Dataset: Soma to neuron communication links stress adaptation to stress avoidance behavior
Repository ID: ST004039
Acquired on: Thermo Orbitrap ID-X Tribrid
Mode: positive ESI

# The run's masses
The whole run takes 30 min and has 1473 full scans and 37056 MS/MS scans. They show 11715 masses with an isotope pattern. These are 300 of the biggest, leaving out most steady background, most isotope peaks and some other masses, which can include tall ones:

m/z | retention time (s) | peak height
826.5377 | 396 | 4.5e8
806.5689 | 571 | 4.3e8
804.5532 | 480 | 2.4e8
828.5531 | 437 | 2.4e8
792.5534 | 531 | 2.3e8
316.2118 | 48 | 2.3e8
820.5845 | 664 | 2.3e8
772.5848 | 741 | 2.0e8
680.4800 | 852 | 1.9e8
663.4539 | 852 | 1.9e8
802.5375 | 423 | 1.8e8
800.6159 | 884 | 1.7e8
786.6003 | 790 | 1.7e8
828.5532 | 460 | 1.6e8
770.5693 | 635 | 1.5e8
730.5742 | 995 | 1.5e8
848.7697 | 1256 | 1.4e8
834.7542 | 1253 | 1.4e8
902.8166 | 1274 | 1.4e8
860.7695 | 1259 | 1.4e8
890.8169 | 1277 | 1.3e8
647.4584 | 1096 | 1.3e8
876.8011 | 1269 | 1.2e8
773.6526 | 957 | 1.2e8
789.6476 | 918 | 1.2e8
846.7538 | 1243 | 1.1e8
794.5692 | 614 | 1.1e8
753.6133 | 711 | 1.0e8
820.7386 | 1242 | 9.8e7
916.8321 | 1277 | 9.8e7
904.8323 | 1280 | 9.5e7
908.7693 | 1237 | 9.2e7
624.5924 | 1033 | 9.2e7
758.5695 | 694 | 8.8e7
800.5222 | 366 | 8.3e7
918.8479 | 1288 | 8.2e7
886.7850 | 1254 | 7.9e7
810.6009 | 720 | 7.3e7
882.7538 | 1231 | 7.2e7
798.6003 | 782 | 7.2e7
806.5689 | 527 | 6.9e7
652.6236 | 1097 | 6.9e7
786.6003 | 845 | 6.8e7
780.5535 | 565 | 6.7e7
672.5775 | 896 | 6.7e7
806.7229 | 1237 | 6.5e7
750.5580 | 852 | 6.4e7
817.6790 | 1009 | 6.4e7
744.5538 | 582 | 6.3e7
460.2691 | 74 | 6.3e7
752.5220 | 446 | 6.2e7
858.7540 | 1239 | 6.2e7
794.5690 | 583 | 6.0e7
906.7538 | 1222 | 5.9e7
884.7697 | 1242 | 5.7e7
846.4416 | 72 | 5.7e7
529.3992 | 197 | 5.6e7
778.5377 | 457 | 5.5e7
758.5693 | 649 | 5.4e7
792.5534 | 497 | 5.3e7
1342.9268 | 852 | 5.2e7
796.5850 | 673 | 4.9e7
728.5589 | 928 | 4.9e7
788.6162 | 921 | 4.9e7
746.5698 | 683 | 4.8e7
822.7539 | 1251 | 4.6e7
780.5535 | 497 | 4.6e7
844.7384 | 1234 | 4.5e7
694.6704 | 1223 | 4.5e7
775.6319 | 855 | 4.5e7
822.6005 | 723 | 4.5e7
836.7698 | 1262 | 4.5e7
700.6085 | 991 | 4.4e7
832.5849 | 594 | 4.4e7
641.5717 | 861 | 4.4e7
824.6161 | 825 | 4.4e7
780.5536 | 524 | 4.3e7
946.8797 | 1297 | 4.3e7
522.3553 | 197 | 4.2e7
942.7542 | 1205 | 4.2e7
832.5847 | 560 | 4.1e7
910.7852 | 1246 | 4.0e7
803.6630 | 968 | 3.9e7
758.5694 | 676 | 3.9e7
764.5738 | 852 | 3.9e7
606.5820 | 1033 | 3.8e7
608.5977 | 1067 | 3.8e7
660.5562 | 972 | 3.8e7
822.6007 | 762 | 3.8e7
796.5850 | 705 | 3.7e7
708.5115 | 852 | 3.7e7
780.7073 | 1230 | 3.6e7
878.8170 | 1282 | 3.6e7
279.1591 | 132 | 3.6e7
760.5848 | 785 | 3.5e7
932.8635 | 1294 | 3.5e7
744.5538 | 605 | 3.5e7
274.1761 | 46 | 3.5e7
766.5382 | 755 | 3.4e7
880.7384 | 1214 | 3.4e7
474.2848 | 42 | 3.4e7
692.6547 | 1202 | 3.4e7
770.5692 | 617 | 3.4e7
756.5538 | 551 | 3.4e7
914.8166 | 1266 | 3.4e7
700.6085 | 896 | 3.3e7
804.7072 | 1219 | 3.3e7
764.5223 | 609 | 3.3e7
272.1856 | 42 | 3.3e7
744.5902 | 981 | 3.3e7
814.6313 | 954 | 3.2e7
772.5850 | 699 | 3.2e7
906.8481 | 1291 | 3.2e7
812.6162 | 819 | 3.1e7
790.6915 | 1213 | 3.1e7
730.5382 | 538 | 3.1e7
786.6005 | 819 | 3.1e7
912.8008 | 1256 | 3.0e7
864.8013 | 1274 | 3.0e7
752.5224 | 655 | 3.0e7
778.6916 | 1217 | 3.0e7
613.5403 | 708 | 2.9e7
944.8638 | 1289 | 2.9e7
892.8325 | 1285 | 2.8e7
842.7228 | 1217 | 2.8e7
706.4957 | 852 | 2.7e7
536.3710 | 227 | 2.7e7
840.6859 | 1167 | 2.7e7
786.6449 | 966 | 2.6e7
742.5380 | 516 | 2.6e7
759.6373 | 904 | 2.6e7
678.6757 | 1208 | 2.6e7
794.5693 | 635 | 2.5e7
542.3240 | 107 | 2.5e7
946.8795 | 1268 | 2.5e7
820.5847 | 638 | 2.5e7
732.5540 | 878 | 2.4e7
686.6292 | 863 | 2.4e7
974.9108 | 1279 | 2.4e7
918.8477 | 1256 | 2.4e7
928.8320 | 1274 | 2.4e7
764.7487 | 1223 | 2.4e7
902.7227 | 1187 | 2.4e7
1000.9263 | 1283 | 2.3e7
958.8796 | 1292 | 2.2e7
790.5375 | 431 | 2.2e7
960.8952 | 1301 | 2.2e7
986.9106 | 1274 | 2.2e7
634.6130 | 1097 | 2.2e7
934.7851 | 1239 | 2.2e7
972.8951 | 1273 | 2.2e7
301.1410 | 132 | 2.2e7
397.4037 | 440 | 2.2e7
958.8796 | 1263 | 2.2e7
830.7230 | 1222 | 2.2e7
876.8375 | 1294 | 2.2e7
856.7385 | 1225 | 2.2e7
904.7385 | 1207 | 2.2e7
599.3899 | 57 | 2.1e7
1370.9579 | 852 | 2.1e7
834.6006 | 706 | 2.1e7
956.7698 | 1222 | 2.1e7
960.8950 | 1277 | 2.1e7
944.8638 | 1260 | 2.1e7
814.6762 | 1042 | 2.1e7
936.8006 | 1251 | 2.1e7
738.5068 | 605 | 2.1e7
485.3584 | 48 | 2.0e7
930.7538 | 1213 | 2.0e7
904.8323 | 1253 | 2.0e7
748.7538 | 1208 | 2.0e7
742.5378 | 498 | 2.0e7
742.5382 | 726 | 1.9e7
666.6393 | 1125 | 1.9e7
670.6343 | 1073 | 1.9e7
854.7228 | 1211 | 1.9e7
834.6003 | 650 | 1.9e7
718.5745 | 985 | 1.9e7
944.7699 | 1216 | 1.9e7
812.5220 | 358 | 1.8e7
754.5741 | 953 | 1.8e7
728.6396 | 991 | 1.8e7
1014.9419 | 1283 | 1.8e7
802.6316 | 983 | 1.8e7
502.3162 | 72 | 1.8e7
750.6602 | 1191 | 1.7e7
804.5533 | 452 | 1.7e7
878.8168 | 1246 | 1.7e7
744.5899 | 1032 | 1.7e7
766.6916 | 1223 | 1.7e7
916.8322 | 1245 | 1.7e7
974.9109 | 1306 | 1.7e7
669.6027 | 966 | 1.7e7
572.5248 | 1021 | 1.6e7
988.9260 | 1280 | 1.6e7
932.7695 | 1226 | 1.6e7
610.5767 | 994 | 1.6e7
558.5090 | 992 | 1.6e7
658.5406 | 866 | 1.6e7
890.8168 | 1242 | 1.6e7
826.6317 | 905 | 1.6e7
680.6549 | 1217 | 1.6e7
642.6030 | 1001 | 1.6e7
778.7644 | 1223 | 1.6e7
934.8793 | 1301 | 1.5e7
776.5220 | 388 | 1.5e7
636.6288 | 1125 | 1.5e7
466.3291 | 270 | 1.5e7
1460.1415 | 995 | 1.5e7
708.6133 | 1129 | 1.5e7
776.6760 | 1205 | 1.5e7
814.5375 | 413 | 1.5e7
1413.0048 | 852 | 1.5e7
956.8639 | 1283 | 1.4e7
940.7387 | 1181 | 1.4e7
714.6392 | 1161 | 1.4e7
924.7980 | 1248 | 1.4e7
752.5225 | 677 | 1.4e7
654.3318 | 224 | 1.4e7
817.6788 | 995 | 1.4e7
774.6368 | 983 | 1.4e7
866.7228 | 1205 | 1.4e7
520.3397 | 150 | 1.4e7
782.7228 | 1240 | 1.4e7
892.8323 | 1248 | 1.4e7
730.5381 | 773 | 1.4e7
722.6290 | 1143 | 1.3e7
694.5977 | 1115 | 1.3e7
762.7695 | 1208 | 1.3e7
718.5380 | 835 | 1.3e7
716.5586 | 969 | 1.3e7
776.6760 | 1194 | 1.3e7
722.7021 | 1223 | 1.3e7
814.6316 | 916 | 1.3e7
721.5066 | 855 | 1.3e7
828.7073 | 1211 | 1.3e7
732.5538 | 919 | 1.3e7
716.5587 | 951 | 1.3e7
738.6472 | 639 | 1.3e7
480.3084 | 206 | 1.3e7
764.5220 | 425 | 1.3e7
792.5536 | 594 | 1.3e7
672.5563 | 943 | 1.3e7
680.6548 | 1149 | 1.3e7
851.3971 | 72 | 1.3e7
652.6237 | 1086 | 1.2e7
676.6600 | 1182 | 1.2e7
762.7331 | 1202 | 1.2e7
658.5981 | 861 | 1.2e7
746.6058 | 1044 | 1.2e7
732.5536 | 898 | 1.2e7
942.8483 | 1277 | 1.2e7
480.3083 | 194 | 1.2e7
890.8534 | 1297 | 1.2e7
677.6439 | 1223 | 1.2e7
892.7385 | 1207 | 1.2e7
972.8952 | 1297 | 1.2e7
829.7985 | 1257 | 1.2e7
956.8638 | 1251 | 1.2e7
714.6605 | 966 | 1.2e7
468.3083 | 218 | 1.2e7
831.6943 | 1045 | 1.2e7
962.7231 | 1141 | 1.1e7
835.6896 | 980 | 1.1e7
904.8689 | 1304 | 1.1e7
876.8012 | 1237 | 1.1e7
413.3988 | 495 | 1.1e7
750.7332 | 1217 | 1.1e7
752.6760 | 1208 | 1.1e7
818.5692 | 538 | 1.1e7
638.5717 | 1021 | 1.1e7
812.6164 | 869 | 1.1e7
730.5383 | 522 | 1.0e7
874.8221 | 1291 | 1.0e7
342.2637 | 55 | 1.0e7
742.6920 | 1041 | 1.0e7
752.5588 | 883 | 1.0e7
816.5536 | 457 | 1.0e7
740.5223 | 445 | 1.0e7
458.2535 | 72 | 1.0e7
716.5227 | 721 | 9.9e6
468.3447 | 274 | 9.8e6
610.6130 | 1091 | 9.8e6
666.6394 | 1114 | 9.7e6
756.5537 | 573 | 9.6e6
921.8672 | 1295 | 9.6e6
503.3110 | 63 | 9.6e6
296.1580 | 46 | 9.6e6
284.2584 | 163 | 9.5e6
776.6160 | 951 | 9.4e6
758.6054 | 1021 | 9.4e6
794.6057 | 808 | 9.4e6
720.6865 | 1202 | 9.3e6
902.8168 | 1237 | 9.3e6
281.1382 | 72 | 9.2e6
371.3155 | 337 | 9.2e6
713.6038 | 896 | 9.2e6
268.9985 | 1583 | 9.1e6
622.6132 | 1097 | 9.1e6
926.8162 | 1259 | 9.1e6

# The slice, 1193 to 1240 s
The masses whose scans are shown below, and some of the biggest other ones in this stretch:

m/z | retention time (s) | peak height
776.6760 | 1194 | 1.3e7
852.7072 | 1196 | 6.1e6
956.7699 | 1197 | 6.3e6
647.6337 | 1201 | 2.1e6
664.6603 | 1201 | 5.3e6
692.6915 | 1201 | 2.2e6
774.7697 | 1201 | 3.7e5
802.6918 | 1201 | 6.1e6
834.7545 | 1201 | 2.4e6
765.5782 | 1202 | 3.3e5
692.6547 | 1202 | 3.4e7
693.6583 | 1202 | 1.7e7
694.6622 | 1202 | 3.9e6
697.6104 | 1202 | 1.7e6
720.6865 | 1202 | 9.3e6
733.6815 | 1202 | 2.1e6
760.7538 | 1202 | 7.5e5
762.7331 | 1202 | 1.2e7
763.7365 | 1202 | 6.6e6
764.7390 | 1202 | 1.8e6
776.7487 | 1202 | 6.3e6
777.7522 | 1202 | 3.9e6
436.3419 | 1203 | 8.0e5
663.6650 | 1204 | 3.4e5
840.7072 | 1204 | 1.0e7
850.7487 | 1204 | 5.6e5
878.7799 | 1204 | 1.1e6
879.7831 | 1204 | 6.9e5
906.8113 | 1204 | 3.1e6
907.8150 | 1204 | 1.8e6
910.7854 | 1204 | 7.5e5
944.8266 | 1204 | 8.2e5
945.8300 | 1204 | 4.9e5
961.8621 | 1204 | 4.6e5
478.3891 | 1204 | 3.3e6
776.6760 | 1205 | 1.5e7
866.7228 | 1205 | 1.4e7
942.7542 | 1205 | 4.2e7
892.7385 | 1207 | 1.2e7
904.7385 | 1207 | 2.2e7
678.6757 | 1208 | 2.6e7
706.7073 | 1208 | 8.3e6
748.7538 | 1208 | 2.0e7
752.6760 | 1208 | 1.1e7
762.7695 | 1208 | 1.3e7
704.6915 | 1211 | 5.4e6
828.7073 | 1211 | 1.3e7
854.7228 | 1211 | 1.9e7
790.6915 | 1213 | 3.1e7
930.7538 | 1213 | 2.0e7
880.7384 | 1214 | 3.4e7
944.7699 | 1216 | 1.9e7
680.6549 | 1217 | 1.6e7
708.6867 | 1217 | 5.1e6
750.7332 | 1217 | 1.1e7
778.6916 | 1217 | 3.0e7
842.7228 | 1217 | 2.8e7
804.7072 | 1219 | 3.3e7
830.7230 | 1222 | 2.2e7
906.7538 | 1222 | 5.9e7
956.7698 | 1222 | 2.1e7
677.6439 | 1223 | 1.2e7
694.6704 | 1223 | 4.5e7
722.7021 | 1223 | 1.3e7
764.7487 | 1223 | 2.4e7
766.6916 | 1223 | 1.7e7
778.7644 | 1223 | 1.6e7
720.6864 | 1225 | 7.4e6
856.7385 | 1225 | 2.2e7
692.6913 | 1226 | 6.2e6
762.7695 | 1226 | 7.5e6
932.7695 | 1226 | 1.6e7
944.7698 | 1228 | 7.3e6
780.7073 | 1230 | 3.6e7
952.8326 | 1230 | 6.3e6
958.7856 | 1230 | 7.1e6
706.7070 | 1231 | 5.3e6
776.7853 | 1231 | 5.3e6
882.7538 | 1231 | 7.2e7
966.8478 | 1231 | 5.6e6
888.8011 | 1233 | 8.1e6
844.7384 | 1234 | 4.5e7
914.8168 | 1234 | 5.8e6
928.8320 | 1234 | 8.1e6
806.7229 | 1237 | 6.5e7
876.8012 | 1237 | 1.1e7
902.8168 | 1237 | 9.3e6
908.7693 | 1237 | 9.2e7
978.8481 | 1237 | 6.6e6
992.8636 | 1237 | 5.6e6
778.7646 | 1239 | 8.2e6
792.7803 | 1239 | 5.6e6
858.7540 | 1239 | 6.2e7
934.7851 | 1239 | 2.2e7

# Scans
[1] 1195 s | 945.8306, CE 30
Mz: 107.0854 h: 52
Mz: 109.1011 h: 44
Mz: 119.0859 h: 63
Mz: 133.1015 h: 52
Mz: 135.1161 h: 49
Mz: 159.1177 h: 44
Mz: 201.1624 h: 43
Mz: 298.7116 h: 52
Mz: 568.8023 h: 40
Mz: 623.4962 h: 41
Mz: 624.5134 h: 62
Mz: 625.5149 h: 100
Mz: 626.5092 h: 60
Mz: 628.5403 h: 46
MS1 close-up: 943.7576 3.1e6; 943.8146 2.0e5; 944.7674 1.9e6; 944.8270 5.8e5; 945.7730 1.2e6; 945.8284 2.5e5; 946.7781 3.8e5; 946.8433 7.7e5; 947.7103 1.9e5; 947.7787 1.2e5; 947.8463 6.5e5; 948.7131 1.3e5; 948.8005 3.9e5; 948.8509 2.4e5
Best ion formula, uncertain: C59H110NO7+. What was isolated is the M+1 isotope of that ion. The spectrum may be mixed.

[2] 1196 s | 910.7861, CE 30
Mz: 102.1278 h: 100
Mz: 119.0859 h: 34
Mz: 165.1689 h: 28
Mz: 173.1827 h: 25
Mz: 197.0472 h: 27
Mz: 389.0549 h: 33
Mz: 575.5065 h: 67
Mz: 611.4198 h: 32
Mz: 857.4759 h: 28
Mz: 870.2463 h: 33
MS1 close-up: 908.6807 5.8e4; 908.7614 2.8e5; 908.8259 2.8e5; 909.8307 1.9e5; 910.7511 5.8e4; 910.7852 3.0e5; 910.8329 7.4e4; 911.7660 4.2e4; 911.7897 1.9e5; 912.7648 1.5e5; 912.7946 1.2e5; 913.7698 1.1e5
Best ion formula, uncertain: C58H104NO6+.
Peaks: 575.5065 C40H65NO+•; 197.0472 C12H7NO2+•; 119.0859 C9H11+

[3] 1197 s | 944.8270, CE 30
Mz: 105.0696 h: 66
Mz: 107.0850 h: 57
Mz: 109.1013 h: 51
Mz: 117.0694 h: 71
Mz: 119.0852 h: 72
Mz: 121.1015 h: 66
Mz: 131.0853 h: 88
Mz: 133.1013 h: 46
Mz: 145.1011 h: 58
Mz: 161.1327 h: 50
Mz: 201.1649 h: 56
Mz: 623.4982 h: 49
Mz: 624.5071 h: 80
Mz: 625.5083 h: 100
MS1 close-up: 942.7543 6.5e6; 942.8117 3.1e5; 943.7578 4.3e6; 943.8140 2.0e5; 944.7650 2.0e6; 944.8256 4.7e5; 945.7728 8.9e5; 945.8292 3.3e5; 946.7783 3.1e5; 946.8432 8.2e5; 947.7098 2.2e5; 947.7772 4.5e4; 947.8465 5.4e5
Best ion formula, uncertain: C59H110NO7+. A better scan would help confirm this. The spectrum may be mixed.
Peaks: 161.1327 C12H17+; 145.1011 C11H13+; 133.1013 C10H13+; 131.0853 C10H11+; 121.1015 C9H13+; 119.0852 C9H11+; 117.0694 C9H9+; 109.1013 C8H13+; 107.0850 C8H11+; 105.0696 C8H9+

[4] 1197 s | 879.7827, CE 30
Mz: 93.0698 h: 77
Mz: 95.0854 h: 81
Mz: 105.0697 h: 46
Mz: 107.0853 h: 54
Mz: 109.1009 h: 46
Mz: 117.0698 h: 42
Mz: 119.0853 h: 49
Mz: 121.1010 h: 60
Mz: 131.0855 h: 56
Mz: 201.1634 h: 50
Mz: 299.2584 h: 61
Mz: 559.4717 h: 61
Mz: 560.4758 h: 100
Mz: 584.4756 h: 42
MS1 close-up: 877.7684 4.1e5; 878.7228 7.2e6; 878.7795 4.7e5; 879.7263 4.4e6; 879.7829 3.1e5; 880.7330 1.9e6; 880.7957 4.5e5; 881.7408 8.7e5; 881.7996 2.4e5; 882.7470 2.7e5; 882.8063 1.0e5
Best ion formula, uncertain: C54H104NO7+. Likely class: Glycerolipids. What was isolated is the M+1 isotope of that ion. The spectrum may be mixed.

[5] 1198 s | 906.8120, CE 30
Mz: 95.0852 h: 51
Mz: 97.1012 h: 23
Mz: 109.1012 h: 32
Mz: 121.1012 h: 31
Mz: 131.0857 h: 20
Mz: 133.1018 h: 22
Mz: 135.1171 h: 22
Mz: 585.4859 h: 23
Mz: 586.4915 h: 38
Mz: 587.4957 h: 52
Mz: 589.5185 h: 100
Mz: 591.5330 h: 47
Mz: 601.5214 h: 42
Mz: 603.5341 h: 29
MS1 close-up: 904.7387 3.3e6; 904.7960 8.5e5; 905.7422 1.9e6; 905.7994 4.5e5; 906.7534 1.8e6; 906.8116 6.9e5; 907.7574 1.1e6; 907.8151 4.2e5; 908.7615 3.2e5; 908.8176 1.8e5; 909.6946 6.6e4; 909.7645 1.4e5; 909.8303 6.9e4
Best ion formula, uncertain: C56H108NO7+. The spectrum may be mixed.
Peaks: 603.5341 C39H71O4+; 591.5330 C38H71O4+; 589.5185 C38H69O4+; 135.1171 C10H15+; 133.1018 C10H13+; 131.0857 C10H11+; 121.1012 C9H13+; 109.1012 C8H13+; 97.1012 C7H13+; 95.0852 C7H11+

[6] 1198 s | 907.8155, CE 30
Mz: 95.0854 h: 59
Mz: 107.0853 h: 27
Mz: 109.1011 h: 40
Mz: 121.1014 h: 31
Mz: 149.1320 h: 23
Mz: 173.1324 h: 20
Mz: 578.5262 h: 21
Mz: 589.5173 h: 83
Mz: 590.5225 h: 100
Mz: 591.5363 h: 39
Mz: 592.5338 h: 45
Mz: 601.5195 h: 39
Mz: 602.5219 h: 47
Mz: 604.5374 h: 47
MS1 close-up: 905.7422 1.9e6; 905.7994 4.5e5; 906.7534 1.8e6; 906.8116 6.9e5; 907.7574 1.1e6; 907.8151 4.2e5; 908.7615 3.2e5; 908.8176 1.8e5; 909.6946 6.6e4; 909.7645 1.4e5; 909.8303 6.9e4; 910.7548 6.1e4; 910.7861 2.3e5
The ion is C56H108NO7+. What was isolated is the M+1 isotope of that ion. The spectrum may be mixed.

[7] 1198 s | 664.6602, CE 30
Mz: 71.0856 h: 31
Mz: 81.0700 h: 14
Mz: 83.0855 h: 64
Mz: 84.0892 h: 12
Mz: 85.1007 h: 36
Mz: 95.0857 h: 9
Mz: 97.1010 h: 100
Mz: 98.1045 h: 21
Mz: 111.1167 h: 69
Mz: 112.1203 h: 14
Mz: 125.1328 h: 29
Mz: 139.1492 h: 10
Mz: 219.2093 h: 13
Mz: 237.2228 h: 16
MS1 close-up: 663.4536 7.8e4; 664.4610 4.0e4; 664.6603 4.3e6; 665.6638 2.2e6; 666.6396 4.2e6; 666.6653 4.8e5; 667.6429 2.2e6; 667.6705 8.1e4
Ion C43H86NO3+, likely [M+NH4]+ of C43H82O3; structure open.
Peaks: 125.1328 C9H17+; 111.1167 C8H15+; 97.1010 C7H13+; 95.0857 C7H11+; 85.1007 C6H13+; 83.0855 C6H11+; 81.0700 C6H9+; 71.0856 C5H11+

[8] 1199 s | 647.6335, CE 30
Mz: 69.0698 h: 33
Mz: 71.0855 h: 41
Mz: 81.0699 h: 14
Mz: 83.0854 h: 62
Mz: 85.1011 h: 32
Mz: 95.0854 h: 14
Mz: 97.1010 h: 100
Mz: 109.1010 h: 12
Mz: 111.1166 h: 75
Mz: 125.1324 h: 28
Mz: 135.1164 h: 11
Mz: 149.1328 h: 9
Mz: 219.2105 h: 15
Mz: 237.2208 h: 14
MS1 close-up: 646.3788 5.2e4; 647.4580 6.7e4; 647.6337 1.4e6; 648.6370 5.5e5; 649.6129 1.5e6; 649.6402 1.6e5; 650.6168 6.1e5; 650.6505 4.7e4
Best ion formula, uncertain: C43H83O3+. This ion alone may not settle the call.
Peaks: 237.2208 C16H29O+; 219.2105 C16H27+; 149.1328 C11H17+; 135.1164 C10H15+; 125.1324 C9H17+; 111.1166 C8H15+; 109.1010 C8H13+; 97.1010 C7H13+; 95.0854 C7H11+; 85.1011 C6H13+; 83.0854 C6H11+; 81.0699 C6H9+; 71.0855 C5H11+; 69.0698 C5H9+

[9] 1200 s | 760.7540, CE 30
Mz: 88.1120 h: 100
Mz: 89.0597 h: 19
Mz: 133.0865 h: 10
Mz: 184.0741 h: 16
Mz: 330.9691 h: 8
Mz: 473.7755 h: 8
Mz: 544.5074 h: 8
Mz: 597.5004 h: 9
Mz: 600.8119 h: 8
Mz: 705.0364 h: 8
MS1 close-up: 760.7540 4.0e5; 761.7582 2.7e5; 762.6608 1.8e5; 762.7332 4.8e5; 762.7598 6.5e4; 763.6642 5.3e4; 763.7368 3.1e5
By mass alone: 89.0597 C4H9O2+, 88.1120 C5H14N+. Possible markers: 89.0597 (polyethylene glycol unit).

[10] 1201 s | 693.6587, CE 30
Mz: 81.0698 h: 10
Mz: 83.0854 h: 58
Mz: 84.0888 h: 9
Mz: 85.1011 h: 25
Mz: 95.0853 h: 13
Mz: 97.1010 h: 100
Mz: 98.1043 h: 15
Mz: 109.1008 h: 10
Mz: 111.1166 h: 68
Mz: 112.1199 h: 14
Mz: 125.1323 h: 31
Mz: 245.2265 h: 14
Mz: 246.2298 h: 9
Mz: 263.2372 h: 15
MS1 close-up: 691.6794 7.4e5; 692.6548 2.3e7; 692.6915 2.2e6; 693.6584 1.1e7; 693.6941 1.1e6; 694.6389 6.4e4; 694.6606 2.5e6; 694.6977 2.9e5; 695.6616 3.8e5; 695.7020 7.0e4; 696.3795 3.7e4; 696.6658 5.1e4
Best ion formula, uncertain: C44H86NO4+. What was isolated is the M+1 isotope of that ion.

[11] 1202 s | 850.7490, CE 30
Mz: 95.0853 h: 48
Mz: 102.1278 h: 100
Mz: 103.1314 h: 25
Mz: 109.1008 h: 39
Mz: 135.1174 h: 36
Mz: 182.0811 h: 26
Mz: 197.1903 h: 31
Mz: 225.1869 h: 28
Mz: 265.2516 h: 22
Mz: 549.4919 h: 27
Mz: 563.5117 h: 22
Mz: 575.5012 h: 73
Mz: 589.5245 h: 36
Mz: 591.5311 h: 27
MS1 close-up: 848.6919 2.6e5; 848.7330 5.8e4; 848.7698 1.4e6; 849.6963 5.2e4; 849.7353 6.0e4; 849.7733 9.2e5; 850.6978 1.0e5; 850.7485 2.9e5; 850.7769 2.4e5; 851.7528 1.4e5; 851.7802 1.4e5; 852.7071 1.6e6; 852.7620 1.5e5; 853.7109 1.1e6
By mass alone: 109.1008 C8H13+, 102.1278 C6H16N+, 95.0853 C7H11+. The spectrum may be mixed.

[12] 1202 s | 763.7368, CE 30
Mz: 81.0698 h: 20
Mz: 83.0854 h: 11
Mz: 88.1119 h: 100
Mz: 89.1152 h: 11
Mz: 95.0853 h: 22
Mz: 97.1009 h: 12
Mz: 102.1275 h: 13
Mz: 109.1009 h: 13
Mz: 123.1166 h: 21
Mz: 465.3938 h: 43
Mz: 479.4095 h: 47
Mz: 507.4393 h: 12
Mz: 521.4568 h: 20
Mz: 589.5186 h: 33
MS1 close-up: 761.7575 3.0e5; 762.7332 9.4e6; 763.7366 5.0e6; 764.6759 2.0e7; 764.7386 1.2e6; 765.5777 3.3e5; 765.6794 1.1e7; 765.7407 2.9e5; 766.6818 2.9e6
By mass alone: 123.1166 C9H15+, 109.1009 C8H13+, 102.1275 C6H16N+, 97.1009 C7H13+, 95.0853 C7H11+, 88.1119 C5H14N+, 83.0854 C6H11+, 81.0698 C6H9+.

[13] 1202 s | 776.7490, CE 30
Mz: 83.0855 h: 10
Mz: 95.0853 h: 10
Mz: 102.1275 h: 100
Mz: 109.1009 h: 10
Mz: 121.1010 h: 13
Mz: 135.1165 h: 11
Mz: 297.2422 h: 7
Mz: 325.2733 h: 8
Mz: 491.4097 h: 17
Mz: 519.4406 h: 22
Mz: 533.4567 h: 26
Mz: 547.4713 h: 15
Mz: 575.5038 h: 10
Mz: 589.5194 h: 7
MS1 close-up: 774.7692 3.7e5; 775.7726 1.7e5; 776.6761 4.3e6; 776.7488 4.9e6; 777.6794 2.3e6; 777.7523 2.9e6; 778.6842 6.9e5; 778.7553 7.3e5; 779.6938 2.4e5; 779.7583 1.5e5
By mass alone: 135.1165 C10H15+, 121.1010 C9H13+, 109.1009 C8H13+, 102.1275 C6H16N+, 95.0853 C7H11+, 83.0855 C6H11+.

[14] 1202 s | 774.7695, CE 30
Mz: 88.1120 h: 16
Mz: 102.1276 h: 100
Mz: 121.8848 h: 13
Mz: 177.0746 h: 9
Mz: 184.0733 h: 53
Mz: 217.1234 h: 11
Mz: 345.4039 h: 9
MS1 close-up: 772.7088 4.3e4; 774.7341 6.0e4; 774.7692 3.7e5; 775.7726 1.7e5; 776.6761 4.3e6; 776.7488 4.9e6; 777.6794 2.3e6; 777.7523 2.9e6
By mass alone: 102.1276 C6H16N+, 88.1120 C5H14N+.

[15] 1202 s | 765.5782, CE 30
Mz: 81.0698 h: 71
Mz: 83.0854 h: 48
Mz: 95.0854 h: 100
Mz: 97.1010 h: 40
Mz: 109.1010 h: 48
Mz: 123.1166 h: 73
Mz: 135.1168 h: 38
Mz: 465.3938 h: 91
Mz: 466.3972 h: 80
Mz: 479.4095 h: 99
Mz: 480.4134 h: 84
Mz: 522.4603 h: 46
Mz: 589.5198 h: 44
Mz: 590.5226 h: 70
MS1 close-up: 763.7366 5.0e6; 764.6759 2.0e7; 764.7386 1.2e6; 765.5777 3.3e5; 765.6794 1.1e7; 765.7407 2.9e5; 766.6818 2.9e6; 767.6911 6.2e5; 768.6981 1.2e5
By mass alone: 135.1168 C10H15+, 123.1166 C9H15+, 109.1010 C8H13+, 97.1010 C7H13+, 95.0854 C7H11+, 83.0854 C6H11+, 81.0698 C6H9+. The spectrum may be mixed.

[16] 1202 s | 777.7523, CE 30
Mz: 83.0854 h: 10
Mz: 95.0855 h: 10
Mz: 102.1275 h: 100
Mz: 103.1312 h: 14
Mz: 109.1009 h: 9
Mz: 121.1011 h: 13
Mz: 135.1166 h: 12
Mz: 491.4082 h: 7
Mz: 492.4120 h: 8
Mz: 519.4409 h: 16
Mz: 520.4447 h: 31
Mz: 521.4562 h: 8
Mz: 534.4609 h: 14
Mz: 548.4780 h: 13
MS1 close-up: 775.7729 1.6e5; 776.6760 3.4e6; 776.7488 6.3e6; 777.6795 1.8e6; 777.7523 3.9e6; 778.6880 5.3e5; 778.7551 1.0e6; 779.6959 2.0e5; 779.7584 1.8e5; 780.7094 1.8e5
By mass alone: 135.1166 C10H15+, 121.1011 C9H13+, 109.1009 C8H13+, 102.1275 C6H16N+, 95.0855 C7H11+, 83.0854 C6H11+.

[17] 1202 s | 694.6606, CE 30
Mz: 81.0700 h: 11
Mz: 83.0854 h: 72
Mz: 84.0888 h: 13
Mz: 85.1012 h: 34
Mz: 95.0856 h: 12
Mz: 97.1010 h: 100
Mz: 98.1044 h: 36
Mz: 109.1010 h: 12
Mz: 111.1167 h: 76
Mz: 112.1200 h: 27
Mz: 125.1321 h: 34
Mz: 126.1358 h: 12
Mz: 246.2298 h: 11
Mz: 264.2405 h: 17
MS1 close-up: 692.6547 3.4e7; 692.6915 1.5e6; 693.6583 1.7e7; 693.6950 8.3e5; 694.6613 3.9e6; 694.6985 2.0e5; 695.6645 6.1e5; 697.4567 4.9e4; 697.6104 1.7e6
By mass alone: 125.1321 C9H17+, 111.1167 C8H15+, 109.1010 C8H13+, 97.1010 C7H13+, 95.0856 C7H11+, 85.1012 C6H13+, 83.0854 C6H11+, 81.0700 C6H9+.

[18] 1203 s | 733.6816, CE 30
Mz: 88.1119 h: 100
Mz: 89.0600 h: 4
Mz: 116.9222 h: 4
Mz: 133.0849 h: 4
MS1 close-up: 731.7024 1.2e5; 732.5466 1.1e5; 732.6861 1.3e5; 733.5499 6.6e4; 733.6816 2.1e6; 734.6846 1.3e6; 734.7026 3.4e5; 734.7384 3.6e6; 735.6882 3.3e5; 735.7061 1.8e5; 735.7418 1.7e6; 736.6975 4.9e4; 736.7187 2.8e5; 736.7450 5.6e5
Best ion formula, uncertain: C46H89N2O4+. This ion alone may not settle the call.
Peaks: 88.1119 C5H14N+

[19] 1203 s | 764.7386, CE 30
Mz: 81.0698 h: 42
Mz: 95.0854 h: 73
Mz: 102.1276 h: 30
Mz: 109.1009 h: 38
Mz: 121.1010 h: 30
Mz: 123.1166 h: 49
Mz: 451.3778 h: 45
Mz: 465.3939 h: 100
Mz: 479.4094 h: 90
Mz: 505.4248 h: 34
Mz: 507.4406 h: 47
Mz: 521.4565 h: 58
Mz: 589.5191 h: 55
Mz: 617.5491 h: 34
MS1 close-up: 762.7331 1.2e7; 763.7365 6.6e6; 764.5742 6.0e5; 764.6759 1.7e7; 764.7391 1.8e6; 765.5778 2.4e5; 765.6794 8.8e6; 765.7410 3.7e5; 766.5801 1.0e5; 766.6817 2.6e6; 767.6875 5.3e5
By mass alone: 123.1166 C9H15+, 121.1010 C9H13+, 109.1009 C8H13+, 102.1276 C6H16N+, 95.0854 C7H11+, 81.0698 C6H9+. The spectrum may be mixed.

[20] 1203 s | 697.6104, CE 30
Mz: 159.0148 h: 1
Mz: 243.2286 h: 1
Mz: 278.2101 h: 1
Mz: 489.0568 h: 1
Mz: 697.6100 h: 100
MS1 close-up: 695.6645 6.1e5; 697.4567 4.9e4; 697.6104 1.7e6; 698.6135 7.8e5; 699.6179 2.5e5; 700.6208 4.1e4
Best ion formula, uncertain: C44H82NaO4+. This ion alone may not settle the call.

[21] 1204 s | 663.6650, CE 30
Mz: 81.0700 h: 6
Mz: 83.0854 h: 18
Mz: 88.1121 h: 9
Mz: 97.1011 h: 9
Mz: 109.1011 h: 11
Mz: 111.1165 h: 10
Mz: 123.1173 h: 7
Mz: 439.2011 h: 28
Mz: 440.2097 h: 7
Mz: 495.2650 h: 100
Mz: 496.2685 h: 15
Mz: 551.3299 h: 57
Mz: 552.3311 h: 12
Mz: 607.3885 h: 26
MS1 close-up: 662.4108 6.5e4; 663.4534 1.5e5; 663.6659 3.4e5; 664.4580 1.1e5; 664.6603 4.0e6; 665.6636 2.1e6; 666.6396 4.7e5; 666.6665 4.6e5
Best ion formula, uncertain: C44H87O3+. This ion alone may not settle the call. Much of the strong signal is not assigned to this ion.

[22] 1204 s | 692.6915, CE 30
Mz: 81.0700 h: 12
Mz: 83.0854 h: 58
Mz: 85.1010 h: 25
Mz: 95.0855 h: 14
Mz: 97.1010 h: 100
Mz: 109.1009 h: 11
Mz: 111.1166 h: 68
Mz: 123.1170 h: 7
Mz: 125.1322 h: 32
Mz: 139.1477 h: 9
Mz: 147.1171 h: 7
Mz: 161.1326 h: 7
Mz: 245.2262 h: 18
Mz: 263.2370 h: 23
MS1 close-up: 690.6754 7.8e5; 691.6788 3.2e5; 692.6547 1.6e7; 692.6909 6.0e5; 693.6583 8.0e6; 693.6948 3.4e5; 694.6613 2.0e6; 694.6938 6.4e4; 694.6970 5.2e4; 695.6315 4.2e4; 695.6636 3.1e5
Ion C45H90NO3+, likely [M+NH4]+ of C45H86O3; structure open. The spectrum may be mixed.
Peaks: 263.2370 C18H31O+; 245.2262 C18H29+; 161.1326 C12H17+; 147.1171 C11H15+; 139.1477 C10H19+; 125.1322 C9H17+; 123.1170 C9H15+; 111.1166 C8H15+; 109.1009 C8H13+; 97.1010 C7H13+; 95.0855 C7H11+; 85.1010 C6H13+; 83.0854 C6H11+; 81.0700 C6H9+

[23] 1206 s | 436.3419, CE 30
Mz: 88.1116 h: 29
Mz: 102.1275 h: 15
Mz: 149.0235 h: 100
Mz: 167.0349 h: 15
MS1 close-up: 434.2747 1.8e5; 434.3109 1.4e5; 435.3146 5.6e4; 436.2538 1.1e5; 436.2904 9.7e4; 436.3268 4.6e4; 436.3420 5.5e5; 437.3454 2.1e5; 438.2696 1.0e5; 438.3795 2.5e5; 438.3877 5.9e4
The ion is C26H46NO4+.
Peaks: 149.0235 C8H5O3+; 102.1275 C6H16N+; 88.1116 C5H14N+

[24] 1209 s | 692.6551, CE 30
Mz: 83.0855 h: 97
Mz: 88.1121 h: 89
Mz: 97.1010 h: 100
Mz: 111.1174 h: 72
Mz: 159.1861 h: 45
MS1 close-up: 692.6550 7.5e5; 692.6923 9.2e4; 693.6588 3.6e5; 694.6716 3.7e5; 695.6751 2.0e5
The ion is C44H86NO4+.
Peaks: 111.1174 C8H15+; 97.1010 C7H13+; 88.1121 C5H14N+; 83.0855 C6H11+

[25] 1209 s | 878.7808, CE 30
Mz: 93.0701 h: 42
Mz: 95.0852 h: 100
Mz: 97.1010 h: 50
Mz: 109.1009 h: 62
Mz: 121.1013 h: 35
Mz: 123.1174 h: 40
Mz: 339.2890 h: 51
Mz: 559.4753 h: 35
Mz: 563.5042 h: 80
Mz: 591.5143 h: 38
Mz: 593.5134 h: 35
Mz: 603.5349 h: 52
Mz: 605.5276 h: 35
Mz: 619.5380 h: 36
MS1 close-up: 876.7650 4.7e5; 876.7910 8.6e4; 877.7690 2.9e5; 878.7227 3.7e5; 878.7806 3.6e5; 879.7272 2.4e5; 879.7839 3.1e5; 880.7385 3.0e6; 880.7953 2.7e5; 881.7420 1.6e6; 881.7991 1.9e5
The ion is C54H104NO7+. Likely class: Glycerolipids.
Peaks: 603.5349 C39H71O4+; 593.5134 C37H69O5+; 563.5042 C36H67O4+; 339.2890 C21H39O3+; 123.1174 C9H15+; 121.1013 C9H13+; 109.1009 C8H13+; 97.1010 C7H13+; 95.0852 C7H11+; 93.0701 C7H9+

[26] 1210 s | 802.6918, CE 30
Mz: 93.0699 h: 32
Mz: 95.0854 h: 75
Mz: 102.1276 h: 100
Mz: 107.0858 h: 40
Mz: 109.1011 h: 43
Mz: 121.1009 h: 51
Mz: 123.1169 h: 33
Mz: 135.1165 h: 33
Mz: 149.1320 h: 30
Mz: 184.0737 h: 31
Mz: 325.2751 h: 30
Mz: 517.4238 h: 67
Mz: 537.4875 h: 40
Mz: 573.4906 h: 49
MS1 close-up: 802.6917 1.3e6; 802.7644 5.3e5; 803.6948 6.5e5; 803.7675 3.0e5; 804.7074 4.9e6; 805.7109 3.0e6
By mass alone: 149.1320 C11H17+, 135.1165 C10H15+, 123.1169 C9H15+, 121.1009 C9H13+, 109.1011 C8H13+, 107.0858 C8H11+, 102.1276 C6H16N+, 95.0854 C7H11+, 93.0699 C7H9+.

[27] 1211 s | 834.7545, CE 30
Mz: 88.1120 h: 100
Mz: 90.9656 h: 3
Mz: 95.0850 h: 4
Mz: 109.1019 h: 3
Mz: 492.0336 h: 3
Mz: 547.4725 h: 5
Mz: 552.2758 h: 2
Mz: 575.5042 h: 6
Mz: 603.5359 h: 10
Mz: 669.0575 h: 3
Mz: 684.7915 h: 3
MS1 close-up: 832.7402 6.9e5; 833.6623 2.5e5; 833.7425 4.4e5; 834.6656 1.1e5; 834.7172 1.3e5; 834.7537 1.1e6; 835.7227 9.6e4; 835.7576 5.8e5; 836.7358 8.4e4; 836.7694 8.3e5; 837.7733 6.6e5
The ion is C52H100NO6+. Likely class: Glycerolipids.
Peaks: 575.5042 C37H67O4+; 547.4725 C35H63O4+

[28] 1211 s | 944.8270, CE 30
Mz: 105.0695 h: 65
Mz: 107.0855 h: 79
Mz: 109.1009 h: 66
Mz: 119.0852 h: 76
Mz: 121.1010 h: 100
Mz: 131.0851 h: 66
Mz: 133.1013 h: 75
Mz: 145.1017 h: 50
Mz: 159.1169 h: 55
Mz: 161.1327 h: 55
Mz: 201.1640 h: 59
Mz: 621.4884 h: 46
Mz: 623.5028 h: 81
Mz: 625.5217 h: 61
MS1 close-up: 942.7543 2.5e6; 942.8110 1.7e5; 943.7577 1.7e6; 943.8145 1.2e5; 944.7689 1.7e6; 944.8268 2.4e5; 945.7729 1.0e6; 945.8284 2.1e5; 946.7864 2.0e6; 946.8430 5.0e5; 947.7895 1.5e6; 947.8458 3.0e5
By mass alone: 159.1169 C12H15+, 133.1013 C10H13+, 131.0851 C10H11+, 121.1010 C9H13+, 119.0852 C9H11+, 109.1009 C8H13+, 107.0855 C8H11+, 105.0695 C8H9+. The spectrum may be mixed.

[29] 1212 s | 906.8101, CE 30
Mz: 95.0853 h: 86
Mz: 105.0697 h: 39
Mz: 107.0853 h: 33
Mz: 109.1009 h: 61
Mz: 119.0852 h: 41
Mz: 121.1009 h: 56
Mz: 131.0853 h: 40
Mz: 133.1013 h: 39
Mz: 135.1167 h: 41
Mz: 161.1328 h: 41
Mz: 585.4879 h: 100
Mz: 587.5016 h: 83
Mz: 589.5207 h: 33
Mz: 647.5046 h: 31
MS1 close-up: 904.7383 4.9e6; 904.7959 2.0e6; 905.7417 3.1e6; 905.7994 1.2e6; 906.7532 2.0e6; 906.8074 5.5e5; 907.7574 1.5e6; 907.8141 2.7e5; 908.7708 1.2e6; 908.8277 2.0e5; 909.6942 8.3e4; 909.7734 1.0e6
By mass alone: 135.1167 C10H15+, 133.1013 C10H13+, 131.0853 C10H11+, 121.1009 C9H13+, 119.0852 C9H11+, 109.1009 C8H13+, 107.0853 C8H11+, 105.0697 C8H9+, 95.0853 C7H11+. The spectrum may be mixed.

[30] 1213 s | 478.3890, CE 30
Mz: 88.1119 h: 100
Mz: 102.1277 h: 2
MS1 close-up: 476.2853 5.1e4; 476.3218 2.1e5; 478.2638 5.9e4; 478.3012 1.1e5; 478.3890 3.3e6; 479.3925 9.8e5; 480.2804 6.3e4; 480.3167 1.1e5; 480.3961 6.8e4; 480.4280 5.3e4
The ion is C29H52NO4+. Likely class: Steroids and steroid derivatives.
Peaks: 88.1119 C5H14N+

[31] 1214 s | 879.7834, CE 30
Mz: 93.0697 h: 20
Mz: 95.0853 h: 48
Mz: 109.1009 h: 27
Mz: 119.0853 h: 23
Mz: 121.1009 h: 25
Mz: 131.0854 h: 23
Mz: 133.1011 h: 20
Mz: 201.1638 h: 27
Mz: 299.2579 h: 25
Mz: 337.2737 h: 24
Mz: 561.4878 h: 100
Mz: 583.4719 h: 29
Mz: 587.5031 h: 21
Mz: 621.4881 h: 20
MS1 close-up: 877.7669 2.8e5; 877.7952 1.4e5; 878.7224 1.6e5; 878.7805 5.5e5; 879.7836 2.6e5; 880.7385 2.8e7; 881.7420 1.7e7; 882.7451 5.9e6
Best ion formula, uncertain: C54H104NO7+. What was isolated is the M+1 isotope of that ion.

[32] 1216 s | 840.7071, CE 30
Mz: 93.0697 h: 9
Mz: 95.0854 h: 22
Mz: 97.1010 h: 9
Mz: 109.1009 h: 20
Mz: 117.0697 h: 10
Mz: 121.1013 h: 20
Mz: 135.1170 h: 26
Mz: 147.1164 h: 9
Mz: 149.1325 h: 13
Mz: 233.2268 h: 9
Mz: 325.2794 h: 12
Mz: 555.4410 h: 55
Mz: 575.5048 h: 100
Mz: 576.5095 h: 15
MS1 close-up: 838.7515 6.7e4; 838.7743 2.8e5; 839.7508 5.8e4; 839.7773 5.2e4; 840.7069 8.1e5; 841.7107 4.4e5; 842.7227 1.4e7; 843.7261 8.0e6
The ion is C53H94NO6+.
Peaks: 575.5048 C40H65NO+•; 555.4410 C36H59O4+; 233.2268 C17H29+; 149.1325 C11H17+; 147.1164 C11H15+; 135.1170 C10H15+; 121.1013 C9H13+; 117.0697 C9H9+; 109.1009 C8H13+; 97.1010 C7H13+; 95.0854 C7H11+; 93.0697 C7H9+

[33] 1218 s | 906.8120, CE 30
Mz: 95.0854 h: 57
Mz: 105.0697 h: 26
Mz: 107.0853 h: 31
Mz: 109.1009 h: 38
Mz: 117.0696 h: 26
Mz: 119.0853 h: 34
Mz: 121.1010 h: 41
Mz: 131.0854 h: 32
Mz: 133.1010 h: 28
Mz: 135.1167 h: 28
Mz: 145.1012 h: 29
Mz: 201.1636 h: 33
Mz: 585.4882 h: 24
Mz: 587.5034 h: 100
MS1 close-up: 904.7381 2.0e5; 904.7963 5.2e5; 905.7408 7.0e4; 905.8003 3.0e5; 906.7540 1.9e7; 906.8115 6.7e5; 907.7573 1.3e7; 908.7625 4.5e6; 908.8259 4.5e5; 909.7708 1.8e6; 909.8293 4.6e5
By mass alone: 145.1012 C11H13+, 135.1167 C10H15+, 133.1010 C10H13+, 131.0854 C10H11+, 121.1010 C9H13+, 119.0853 C9H11+, 117.0696 C9H9+, 109.1009 C8H13+, 107.0853 C8H11+, 105.0697 C8H9+, 95.0854 C7H11+. The spectrum may be mixed.

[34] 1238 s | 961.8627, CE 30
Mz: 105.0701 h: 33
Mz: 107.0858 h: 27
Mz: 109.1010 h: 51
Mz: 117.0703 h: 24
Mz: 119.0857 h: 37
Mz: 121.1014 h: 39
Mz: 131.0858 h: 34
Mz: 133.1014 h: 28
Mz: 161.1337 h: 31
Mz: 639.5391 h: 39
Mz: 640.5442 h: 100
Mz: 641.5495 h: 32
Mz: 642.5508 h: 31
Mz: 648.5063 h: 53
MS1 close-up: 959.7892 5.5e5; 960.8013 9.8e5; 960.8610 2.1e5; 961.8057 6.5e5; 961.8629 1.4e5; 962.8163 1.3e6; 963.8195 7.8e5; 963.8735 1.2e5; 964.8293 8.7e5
By mass alone: 133.1014 C10H13+, 121.1014 C9H13+, 119.0857 C9H11+, 109.1010 C8H13+, 107.0858 C8H11+, 105.0701 C8H9+. The spectrum may be mixed.

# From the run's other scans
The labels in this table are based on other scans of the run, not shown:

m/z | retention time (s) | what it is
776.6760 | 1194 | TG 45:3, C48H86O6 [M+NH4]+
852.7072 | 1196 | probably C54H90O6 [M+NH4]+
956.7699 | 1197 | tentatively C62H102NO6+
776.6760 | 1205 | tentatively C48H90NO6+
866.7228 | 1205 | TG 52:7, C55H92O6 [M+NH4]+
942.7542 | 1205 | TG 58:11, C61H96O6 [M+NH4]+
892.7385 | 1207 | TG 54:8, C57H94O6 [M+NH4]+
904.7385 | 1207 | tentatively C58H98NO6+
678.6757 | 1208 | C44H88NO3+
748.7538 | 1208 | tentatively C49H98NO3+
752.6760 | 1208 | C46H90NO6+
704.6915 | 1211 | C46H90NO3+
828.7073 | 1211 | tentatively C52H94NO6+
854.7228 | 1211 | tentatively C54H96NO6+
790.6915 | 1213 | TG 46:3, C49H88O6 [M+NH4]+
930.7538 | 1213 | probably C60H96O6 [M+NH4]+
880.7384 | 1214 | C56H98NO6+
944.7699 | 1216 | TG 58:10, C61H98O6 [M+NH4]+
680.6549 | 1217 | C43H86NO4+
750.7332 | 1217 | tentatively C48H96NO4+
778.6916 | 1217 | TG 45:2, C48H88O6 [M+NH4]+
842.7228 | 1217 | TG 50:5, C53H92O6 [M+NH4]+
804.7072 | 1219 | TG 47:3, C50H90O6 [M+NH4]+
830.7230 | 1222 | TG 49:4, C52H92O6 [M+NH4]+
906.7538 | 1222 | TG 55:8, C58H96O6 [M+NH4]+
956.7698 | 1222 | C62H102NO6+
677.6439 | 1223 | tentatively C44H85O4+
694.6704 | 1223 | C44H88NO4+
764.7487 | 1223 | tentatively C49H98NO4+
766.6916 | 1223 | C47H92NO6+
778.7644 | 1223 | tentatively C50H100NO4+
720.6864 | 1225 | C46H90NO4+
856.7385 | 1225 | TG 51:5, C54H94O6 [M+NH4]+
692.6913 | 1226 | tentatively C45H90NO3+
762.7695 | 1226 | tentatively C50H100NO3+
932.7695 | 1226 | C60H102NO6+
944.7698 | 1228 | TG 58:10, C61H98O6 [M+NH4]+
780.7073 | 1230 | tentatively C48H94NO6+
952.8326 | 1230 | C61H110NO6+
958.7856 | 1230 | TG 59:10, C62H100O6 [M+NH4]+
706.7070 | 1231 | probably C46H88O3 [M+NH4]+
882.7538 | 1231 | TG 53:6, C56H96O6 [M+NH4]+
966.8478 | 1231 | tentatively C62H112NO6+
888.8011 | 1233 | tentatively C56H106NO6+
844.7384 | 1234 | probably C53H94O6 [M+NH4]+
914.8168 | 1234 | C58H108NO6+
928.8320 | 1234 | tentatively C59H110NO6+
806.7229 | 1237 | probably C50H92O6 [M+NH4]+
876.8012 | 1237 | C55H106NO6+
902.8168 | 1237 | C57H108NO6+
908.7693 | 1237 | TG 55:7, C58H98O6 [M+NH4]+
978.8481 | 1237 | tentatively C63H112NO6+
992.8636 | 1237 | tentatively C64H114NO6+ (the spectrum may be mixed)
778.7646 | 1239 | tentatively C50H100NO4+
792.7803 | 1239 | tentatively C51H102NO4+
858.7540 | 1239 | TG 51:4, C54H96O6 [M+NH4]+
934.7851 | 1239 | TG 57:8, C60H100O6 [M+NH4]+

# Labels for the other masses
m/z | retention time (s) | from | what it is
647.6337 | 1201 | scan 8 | tentatively C43H83O3+
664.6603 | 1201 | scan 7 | probably C43H82O3 [M+NH4]+
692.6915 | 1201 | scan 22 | probably C45H86O3 [M+NH4]+ (the spectrum may be mixed)
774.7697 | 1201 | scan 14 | unassigned
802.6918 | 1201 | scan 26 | unassigned
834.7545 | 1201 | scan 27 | C52H100NO6+
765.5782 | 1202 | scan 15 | unassigned
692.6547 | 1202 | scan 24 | C44H86NO4+
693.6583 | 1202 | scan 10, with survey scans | probably an isotope peak of 692.6547
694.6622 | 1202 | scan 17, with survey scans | probably an isotope peak of 692.6547
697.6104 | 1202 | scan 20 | tentatively C44H82NaO4+
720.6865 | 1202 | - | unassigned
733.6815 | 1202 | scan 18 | tentatively C46H89N2O4+
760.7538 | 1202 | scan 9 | unassigned
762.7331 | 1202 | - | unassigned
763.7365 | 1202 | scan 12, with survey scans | probably an isotope peak of 762.7331
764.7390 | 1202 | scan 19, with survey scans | probably an isotope peak of 762.7331
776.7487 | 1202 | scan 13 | unassigned
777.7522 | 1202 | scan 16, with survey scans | probably an isotope peak of 776.7487
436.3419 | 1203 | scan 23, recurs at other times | C26H46NO4+ (perhaps background, or a peak's tail)
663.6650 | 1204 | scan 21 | tentatively C44H87O3+ (the spectrum may be mixed)
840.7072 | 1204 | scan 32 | C53H94NO6+
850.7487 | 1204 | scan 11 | unassigned
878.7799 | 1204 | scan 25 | C54H104NO7+
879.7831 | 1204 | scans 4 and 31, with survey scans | probably an isotope peak of 878.7799
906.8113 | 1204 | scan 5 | tentatively C56H108NO7+ (the spectrum may be mixed)
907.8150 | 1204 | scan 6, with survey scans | probably an isotope peak of 906.8113
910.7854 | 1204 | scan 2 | tentatively C58H104NO6+
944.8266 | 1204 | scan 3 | tentatively C59H110NO7+ (the spectrum may be mixed)
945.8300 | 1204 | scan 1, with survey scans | probably an isotope peak of 944.8266
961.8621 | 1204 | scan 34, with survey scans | probably an isotope peak of 960.8590
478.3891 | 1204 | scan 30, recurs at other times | C29H52NO4+ (perhaps background, or a peak's tail)
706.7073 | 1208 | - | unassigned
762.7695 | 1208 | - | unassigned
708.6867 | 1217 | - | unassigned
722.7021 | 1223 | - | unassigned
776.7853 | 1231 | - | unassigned